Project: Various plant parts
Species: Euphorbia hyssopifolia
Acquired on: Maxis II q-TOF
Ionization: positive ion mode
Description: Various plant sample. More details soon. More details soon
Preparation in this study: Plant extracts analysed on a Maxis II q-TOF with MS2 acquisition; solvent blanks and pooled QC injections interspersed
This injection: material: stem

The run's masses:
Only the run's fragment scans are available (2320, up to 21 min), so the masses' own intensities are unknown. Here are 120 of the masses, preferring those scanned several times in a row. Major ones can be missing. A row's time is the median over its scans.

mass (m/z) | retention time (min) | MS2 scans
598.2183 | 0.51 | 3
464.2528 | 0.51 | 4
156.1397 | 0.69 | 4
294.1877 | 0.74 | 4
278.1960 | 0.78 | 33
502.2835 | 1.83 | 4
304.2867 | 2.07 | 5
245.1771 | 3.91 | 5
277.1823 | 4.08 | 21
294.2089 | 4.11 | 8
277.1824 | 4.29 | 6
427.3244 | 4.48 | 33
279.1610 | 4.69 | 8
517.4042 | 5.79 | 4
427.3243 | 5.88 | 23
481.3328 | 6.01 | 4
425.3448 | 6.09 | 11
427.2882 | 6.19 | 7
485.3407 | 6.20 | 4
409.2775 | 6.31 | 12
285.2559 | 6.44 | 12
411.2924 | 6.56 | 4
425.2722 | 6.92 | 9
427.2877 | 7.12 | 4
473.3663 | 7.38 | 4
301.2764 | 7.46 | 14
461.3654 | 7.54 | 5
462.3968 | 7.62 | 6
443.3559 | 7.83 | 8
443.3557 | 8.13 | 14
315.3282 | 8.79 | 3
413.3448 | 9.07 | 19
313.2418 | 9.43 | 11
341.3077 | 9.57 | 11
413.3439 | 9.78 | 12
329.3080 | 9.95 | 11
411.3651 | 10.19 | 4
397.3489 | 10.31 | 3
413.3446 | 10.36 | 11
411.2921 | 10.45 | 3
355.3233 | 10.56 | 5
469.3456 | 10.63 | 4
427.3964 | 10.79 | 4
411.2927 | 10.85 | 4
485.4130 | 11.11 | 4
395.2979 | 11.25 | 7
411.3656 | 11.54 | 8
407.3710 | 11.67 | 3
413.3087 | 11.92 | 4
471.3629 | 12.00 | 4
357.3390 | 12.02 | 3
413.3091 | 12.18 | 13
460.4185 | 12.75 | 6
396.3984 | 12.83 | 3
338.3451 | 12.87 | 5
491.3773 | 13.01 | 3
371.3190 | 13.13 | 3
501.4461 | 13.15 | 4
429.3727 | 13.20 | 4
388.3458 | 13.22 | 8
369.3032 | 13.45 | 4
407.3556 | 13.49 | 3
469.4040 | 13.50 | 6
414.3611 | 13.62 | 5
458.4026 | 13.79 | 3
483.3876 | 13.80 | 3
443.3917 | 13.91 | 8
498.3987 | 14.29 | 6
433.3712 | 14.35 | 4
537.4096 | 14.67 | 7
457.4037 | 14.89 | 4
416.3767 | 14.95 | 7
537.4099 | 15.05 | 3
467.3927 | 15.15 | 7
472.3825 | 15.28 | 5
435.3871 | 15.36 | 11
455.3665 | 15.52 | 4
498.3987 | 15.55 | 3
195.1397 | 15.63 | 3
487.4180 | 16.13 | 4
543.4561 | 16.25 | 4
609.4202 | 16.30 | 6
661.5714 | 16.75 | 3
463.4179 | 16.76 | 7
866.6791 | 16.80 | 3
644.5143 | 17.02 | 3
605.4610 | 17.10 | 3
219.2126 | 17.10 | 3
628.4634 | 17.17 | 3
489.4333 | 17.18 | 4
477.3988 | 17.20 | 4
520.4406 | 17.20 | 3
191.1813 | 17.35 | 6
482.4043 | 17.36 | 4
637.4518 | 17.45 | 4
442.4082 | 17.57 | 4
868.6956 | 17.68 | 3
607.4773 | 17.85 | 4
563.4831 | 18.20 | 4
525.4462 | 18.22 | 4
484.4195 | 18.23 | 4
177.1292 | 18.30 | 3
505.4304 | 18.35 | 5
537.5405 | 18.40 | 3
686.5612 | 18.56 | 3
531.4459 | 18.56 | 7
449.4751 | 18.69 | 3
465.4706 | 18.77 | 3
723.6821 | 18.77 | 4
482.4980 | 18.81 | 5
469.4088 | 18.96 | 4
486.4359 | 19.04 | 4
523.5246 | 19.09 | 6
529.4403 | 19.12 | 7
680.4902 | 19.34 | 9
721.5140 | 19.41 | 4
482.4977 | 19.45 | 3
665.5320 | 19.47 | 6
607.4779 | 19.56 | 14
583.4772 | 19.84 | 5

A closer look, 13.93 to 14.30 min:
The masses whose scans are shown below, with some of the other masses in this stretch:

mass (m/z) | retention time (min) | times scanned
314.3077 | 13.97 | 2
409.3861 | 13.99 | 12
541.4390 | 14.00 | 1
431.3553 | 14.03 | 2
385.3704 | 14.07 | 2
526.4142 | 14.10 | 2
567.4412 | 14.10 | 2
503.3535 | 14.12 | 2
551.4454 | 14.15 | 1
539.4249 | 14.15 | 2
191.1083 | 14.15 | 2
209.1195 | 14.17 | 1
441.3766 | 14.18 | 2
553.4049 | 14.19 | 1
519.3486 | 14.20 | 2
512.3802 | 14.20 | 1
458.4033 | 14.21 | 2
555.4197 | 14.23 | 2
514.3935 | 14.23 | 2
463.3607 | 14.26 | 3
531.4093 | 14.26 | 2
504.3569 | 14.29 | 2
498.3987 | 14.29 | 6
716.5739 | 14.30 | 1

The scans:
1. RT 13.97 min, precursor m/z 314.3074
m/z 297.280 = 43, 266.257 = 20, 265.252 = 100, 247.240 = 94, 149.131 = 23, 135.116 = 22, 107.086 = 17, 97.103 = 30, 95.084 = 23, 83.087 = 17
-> Composition C19H40NO2+; not identified further. This scan alone may not settle the call.

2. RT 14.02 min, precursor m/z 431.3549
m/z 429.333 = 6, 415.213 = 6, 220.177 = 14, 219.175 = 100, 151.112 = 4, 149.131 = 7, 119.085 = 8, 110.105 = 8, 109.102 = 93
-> Best ion formula, uncertain: C28H47O3+. This ion alone may not settle the call.
Fragment ions:
- 219.175 C15H23O+
- 151.112 C10H15O+
- 119.085 C9H11+
- 109.102 C8H13+

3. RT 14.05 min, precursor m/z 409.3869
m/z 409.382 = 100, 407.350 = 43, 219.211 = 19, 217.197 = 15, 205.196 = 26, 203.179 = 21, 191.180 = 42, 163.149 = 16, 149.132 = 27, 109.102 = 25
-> Composition C30H49+; not identified further.
Fragment ions:
- 409.382 precursor
- 219.211 C16H27+ (C14H22 lost)
- 109.102 C8H13+

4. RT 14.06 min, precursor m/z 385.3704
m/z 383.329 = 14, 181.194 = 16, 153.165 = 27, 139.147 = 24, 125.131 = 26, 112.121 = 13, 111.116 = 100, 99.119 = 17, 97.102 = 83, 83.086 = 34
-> Ion C24H49O3+, likely [M+H]+ of C24H48O3; structure open.

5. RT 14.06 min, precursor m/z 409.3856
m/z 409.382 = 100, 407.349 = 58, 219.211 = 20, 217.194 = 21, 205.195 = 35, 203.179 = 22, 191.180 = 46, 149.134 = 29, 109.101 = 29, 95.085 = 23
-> Composition C30H49+; not identified further.
Fragment ions:
- 409.382 precursor
- 219.211 C16H27+ (C14H22 lost)
- 217.194 C16H25+ (C14H24 lost)
- 205.195 C15H25+
- 191.180 C14H23+
- 109.101 C8H13+
- 95.085 C7H11+

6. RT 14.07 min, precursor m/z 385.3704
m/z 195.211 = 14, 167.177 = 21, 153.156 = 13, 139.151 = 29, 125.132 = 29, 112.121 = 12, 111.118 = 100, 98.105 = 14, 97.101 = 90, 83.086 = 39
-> Ion C24H49O3+, likely [M+H]+ of C24H48O3; structure open.

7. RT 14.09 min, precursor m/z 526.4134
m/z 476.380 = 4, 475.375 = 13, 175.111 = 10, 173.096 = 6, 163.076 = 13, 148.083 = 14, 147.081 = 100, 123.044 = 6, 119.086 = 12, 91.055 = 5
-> Ion C30H56NO6+, likely [M+NH4]+ of C30H52O6; structure open. This scan alone may not settle the call.
Fragment ions:
- 175.111 C12H15O+
- 173.096 C12H13O+
- 163.076 C10H11O2+
- 147.081 C10H11O+
- 123.044 C7H7O2+
- 119.086 C9H11+
- 91.055 C7H7+

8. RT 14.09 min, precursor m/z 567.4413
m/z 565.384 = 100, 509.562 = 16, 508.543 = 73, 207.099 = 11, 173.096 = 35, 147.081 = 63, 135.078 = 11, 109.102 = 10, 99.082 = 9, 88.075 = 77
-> Best ion formula, uncertain: C32H59N2O6+. This scan alone may not settle the call.

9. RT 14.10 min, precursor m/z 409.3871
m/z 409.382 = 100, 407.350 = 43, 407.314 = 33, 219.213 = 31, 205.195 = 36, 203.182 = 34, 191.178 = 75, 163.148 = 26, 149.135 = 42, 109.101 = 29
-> Composition C30H49+; not identified further. May be an in-source fragment.

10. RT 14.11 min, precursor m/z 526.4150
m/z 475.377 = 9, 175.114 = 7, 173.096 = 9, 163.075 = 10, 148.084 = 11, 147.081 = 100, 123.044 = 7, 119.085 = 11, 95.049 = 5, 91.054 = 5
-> Ion C30H56NO6+, likely [M+NH4]+ of C30H52O6; structure open. This scan alone may not settle the call.
Fragment ions:
- 173.096 C12H13O+
- 163.075 C10H11O2+
- 147.081 C10H11O+
- 123.044 C7H7O2+
- 119.085 C9H11+
- 95.049 C6H7O+
- 91.054 C7H7+

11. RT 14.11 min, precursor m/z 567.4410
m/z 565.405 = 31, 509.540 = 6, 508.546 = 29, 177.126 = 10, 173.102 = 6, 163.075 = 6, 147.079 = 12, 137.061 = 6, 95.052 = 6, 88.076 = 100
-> Best ion formula, uncertain: C32H59N2O6+. This scan alone may not settle the call.
Fragment ions:
- 163.075 C10H11O2+
- 88.076 C4H10NO+

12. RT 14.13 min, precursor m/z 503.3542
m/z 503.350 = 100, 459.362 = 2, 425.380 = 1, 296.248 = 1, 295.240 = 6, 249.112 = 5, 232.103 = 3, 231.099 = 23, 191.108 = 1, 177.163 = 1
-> Ion C32H48NaO3+, likely [M+Na]+ of C32H48O3; structure open. This ion alone may not settle the call.
Fragment ions:
- 503.350 precursor
- 231.099 C12H16NaO3+
- 177.163 C13H21+

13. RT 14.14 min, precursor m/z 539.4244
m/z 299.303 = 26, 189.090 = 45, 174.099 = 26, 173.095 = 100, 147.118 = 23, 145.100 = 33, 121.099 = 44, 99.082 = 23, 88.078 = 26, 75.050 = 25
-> Composition C34H55N2O3+; not identified further. This ion alone may not settle the call.

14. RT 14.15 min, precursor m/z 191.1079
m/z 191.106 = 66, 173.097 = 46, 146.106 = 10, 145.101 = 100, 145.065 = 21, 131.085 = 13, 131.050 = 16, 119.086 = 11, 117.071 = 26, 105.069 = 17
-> Composition C12H15O2+; not identified further. Class: Benzofurans.
Fragment ions:
- 191.106 precursor
- 145.101 C11H13+ (CH2O2 lost)
- 145.065 C10H9O+ (C2H6O lost)
- 131.085 C10H11+ (C2H4O2 lost)
- 131.050 C9H7O+ (C3H8O lost)
- 119.086 C9H11+ (C3H4O2 lost)
- 117.071 C9H9+ (C3H6O2 lost)
- 105.069 C8H9+ (C4H6O2 lost)

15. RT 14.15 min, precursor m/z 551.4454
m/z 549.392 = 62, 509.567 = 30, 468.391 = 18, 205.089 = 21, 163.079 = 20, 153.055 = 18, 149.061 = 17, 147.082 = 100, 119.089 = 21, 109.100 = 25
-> Low-mass fragments fit 153.055 C8H9O3+.

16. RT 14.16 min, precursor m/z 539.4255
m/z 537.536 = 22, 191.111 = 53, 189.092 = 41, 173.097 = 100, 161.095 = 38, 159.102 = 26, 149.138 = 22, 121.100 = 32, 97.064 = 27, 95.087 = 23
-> Composition C34H55N2O3+; not identified further. This ion alone may not settle the call.

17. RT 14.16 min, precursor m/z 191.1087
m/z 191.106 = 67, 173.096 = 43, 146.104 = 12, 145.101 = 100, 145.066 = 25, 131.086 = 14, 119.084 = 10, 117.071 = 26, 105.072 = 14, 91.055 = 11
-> Tentatively Butylphthalide, CCCCC1OC(=O)c2ccccc21 (C12H14O2, [M+H]+). This scan alone may not settle the call.
Fragment ions:
- 191.106 precursor
- 173.096 C12H13O+ (H2O lost)
- 145.101 C11H13+ (CH2O2 lost)
- 145.066 C10H9O+ (C2H6O lost)
- 131.086 C10H11+ (C2H4O2 lost)
- 117.071 C9H9+ (C3H6O2 lost)
- 91.055 C7H7+ (C5H8O2 lost)
Candidates for C12H14O2 [M+H]+, with the chance of each:
- 69% Butylphthalide, CCCCC1OC(=O)c2ccccc21
- 31% other

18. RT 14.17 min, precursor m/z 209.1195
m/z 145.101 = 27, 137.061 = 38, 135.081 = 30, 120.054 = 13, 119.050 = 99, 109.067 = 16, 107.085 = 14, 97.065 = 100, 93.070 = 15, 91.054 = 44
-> Composition C12H17O3+; not identified further. This ion alone may not settle the call.
Fragment ions:
- 145.101 C11H13+ (CH2O2 + H2O lost)
- 135.081 C9H11O+ (C3H6O2 lost)
- 119.050 C8H7O+ (C4H10O2 lost)
- 107.085 C8H11+ (C4H6O3 lost)
- 97.065 C6H9O+ (C6H8O2 lost)
- 93.070 C7H9+ (C5H8O3 lost)
- 91.054 C7H7+ (C5H10O3 lost)

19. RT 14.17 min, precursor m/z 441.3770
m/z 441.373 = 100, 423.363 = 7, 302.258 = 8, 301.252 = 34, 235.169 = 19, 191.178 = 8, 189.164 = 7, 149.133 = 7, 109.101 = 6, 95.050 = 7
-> Composition C30H49O2+; not identified further. Class: Prenol lipids.
Fragment ions:
- 441.373 precursor
- 423.363 C30H47O+ (H2O lost)
- 301.252 C21H33O+ (C9H16O lost)
- 235.169 C15H23O2+
- 189.164 C14H21+
- 109.101 C8H13+

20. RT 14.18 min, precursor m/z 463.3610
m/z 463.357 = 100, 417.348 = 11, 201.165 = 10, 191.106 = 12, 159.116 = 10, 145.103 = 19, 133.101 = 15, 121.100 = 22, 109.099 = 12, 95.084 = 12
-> Best ion formula, uncertain: C30H48NaO2+. This ion alone may not settle the call.

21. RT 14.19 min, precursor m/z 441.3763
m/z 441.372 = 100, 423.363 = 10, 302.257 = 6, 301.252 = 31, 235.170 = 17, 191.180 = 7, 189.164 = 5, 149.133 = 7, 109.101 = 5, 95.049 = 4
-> Composition C30H49O2+; not identified further. Class: Prenol lipids.
Fragment ions:
- 441.372 precursor
- 423.363 C30H47O+ (H2O lost)
- 301.252 C21H33O+ (C9H16O lost)
- 235.170 C15H23O2+
- 189.164 C14H21+
- 109.101 C8H13+
- 95.049 C6H7O+

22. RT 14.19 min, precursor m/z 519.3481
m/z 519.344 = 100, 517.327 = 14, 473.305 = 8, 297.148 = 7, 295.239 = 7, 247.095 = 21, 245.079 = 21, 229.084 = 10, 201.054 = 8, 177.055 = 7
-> Ion C32H48NaO4+, likely [M+Na]+ of C32H48O4; structure open. This ion alone may not settle the call.
Fragment ions:
- 519.344 precursor
- 247.095 C12H16NaO4+
- 245.079 C12H14NaO4+
- 229.084 C12H14NaO3+
- 201.054 C12H9O3+
- 177.055 C10H9O3+

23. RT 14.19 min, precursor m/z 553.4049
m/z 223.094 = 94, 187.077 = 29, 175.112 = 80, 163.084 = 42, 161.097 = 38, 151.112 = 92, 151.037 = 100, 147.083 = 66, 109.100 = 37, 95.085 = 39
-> Low-mass fragments fit 151.112 C10H15O+, 95.085 C7H11+.

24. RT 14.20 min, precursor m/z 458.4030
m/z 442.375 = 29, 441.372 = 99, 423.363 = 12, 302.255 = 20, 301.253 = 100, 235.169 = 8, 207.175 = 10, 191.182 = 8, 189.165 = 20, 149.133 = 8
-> Ion C30H52NO2+, likely [M+NH4]+ of C30H48O2; structure open.
Fragment ions:
- 441.372 C30H49O2+ (NH3 lost)
- 423.363 C30H47O+ (H2O + NH3 lost)
- 301.253 C21H33O+ (C9H19NO lost)
- 235.169 C15H23O2+
- 207.175 C14H23O+

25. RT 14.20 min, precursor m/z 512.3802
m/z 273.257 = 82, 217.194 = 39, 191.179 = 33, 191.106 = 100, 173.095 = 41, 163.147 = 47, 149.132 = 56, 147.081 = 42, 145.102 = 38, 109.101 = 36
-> Low-mass fragments fit 145.102 C11H13+, 109.101 C8H13+. Tentative formulas, best first: C29H54NO4S+ 0.49.

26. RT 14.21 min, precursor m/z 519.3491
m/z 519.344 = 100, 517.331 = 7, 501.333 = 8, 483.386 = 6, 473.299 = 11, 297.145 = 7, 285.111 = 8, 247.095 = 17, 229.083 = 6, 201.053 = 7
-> Ion C32H48NaO4+, likely [M+Na]+ of C32H48O4; structure open. This ion alone may not settle the call.
Fragment ions:
- 519.344 precursor
- 501.333 C32H46NaO3+ (H2O lost)
- 297.145 C17H22NaO3+
- 285.111 C17H17O4+
- 247.095 C12H16NaO4+
- 229.083 C12H14NaO3+
- 201.053 C10H10NaO3+

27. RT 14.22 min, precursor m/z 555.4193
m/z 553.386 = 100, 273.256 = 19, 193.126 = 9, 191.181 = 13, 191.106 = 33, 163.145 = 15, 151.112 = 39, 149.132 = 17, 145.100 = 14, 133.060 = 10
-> Composition C34H55N2O4+; not identified further. This ion alone may not settle the call.

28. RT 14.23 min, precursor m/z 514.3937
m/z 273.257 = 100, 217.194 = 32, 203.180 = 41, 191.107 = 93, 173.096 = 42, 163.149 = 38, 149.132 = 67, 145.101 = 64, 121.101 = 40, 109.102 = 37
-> Comes out with scan 22, and together they fit one molecule, C32H48O4, as [M+Na]+ there and [M+NH4]+ here. The ion is then C32H52NO4+.
Fragment ions:
- 273.257 C20H33+
- 217.194 C16H25+
- 191.107 C12H15O2+
- 173.096 C12H13O+
- 145.101 C11H13+
- 109.102 C8H13+

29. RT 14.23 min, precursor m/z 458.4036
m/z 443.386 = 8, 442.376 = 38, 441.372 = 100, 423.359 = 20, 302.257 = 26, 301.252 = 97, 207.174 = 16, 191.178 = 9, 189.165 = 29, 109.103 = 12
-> Ion C30H52NO2+, likely [M+NH4]+ of C30H48O2; structure open.
Fragment ions:
- 441.372 C30H49O2+ (NH3 lost)
- 301.252 C21H33O+ (C9H19NO lost)
- 207.174 C14H23O+
- 189.165 C14H21+

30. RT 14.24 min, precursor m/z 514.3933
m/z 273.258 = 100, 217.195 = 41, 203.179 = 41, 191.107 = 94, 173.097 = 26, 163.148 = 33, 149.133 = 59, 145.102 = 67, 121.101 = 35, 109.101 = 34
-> Appears at about the same time as scan 22, and the two masses fit one molecule, C32H48O4, as [M+Na]+ there and [M+NH4]+ here. The ion is then C32H52NO4+.
Fragment ions:
- 273.258 C20H33+
- 217.195 C16H25+
- 191.107 C12H15O2+
- 173.097 C12H13O+
- 109.101 C8H13+

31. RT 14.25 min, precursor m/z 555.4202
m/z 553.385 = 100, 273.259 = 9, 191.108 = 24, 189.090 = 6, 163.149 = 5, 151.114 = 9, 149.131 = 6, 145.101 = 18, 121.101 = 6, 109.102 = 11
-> Composition C34H55N2O4+; not identified further. This ion alone may not settle the call.

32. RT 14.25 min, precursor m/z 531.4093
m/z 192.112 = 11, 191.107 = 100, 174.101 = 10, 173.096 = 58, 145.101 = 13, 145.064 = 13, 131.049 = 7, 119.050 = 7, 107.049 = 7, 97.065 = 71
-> Low-mass fragments fit 145.101 C11H13+, 107.049 C7H7O+, 97.065 C6H9O+.

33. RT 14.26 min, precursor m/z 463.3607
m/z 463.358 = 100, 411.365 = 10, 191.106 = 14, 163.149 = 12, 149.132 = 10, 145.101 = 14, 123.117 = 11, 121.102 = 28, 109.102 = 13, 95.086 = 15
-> Composition C32H47O2+; not identified further.
Fragment ions:
- 463.358 precursor
- 191.106 C12H15O2+
- 145.101 C11H13+
- 109.102 C8H13+
- 95.086 C7H11+

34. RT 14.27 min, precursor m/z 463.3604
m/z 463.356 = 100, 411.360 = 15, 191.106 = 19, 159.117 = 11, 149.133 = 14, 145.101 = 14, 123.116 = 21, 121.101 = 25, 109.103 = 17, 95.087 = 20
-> Composition C32H47O2+; not identified further.
Fragment ions:
- 463.356 precursor
- 191.106 C12H15O2+
- 159.117 C12H15+
- 145.101 C11H13+

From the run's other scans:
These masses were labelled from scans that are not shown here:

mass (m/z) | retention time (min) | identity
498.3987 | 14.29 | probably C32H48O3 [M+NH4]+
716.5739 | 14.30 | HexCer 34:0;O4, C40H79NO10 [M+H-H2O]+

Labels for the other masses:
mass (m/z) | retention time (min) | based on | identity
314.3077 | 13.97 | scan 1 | probably C19H40NO2+
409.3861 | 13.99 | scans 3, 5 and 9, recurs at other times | C30H49+ (perhaps background, or a peak's tail)
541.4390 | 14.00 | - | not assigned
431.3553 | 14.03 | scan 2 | tentatively C28H47O3+
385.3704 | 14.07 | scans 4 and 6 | probably C24H48O3 [M+H]+
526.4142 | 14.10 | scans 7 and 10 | probably C30H52O6 [M+NH4]+
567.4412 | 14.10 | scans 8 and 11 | tentatively C32H59N2O6+
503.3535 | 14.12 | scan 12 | probably C32H48O3 [M+Na]+
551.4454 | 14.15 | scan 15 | not assigned
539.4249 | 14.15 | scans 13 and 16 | probably C34H55N2O3+
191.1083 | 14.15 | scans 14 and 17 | tentatively Butylphthalide, C12H14O2 [M+H]+
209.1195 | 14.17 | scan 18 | probably C12H17O3+
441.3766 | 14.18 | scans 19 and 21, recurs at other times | C30H49O2+ (perhaps background, or a peak's tail)
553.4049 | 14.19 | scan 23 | not assigned
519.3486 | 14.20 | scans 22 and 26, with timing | probably [M+Na]+ of the molecule that gives 514.3935 (C32H48O4)
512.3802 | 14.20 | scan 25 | not assigned
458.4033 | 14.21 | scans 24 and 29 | probably C30H48O2 [M+NH4]+
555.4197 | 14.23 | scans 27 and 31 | probably C34H55N2O4+
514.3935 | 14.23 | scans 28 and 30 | probably C32H48O4 [M+NH4]+
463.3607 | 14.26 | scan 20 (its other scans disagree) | tentatively C30H48NaO2+
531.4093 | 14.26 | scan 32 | not assigned
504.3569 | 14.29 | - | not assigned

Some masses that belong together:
- At 14.23 min, 2 masses probably come from one molecule, C32H48O4: 514.3935 [M+NH4]+ and 519.3486 [M+Na]+.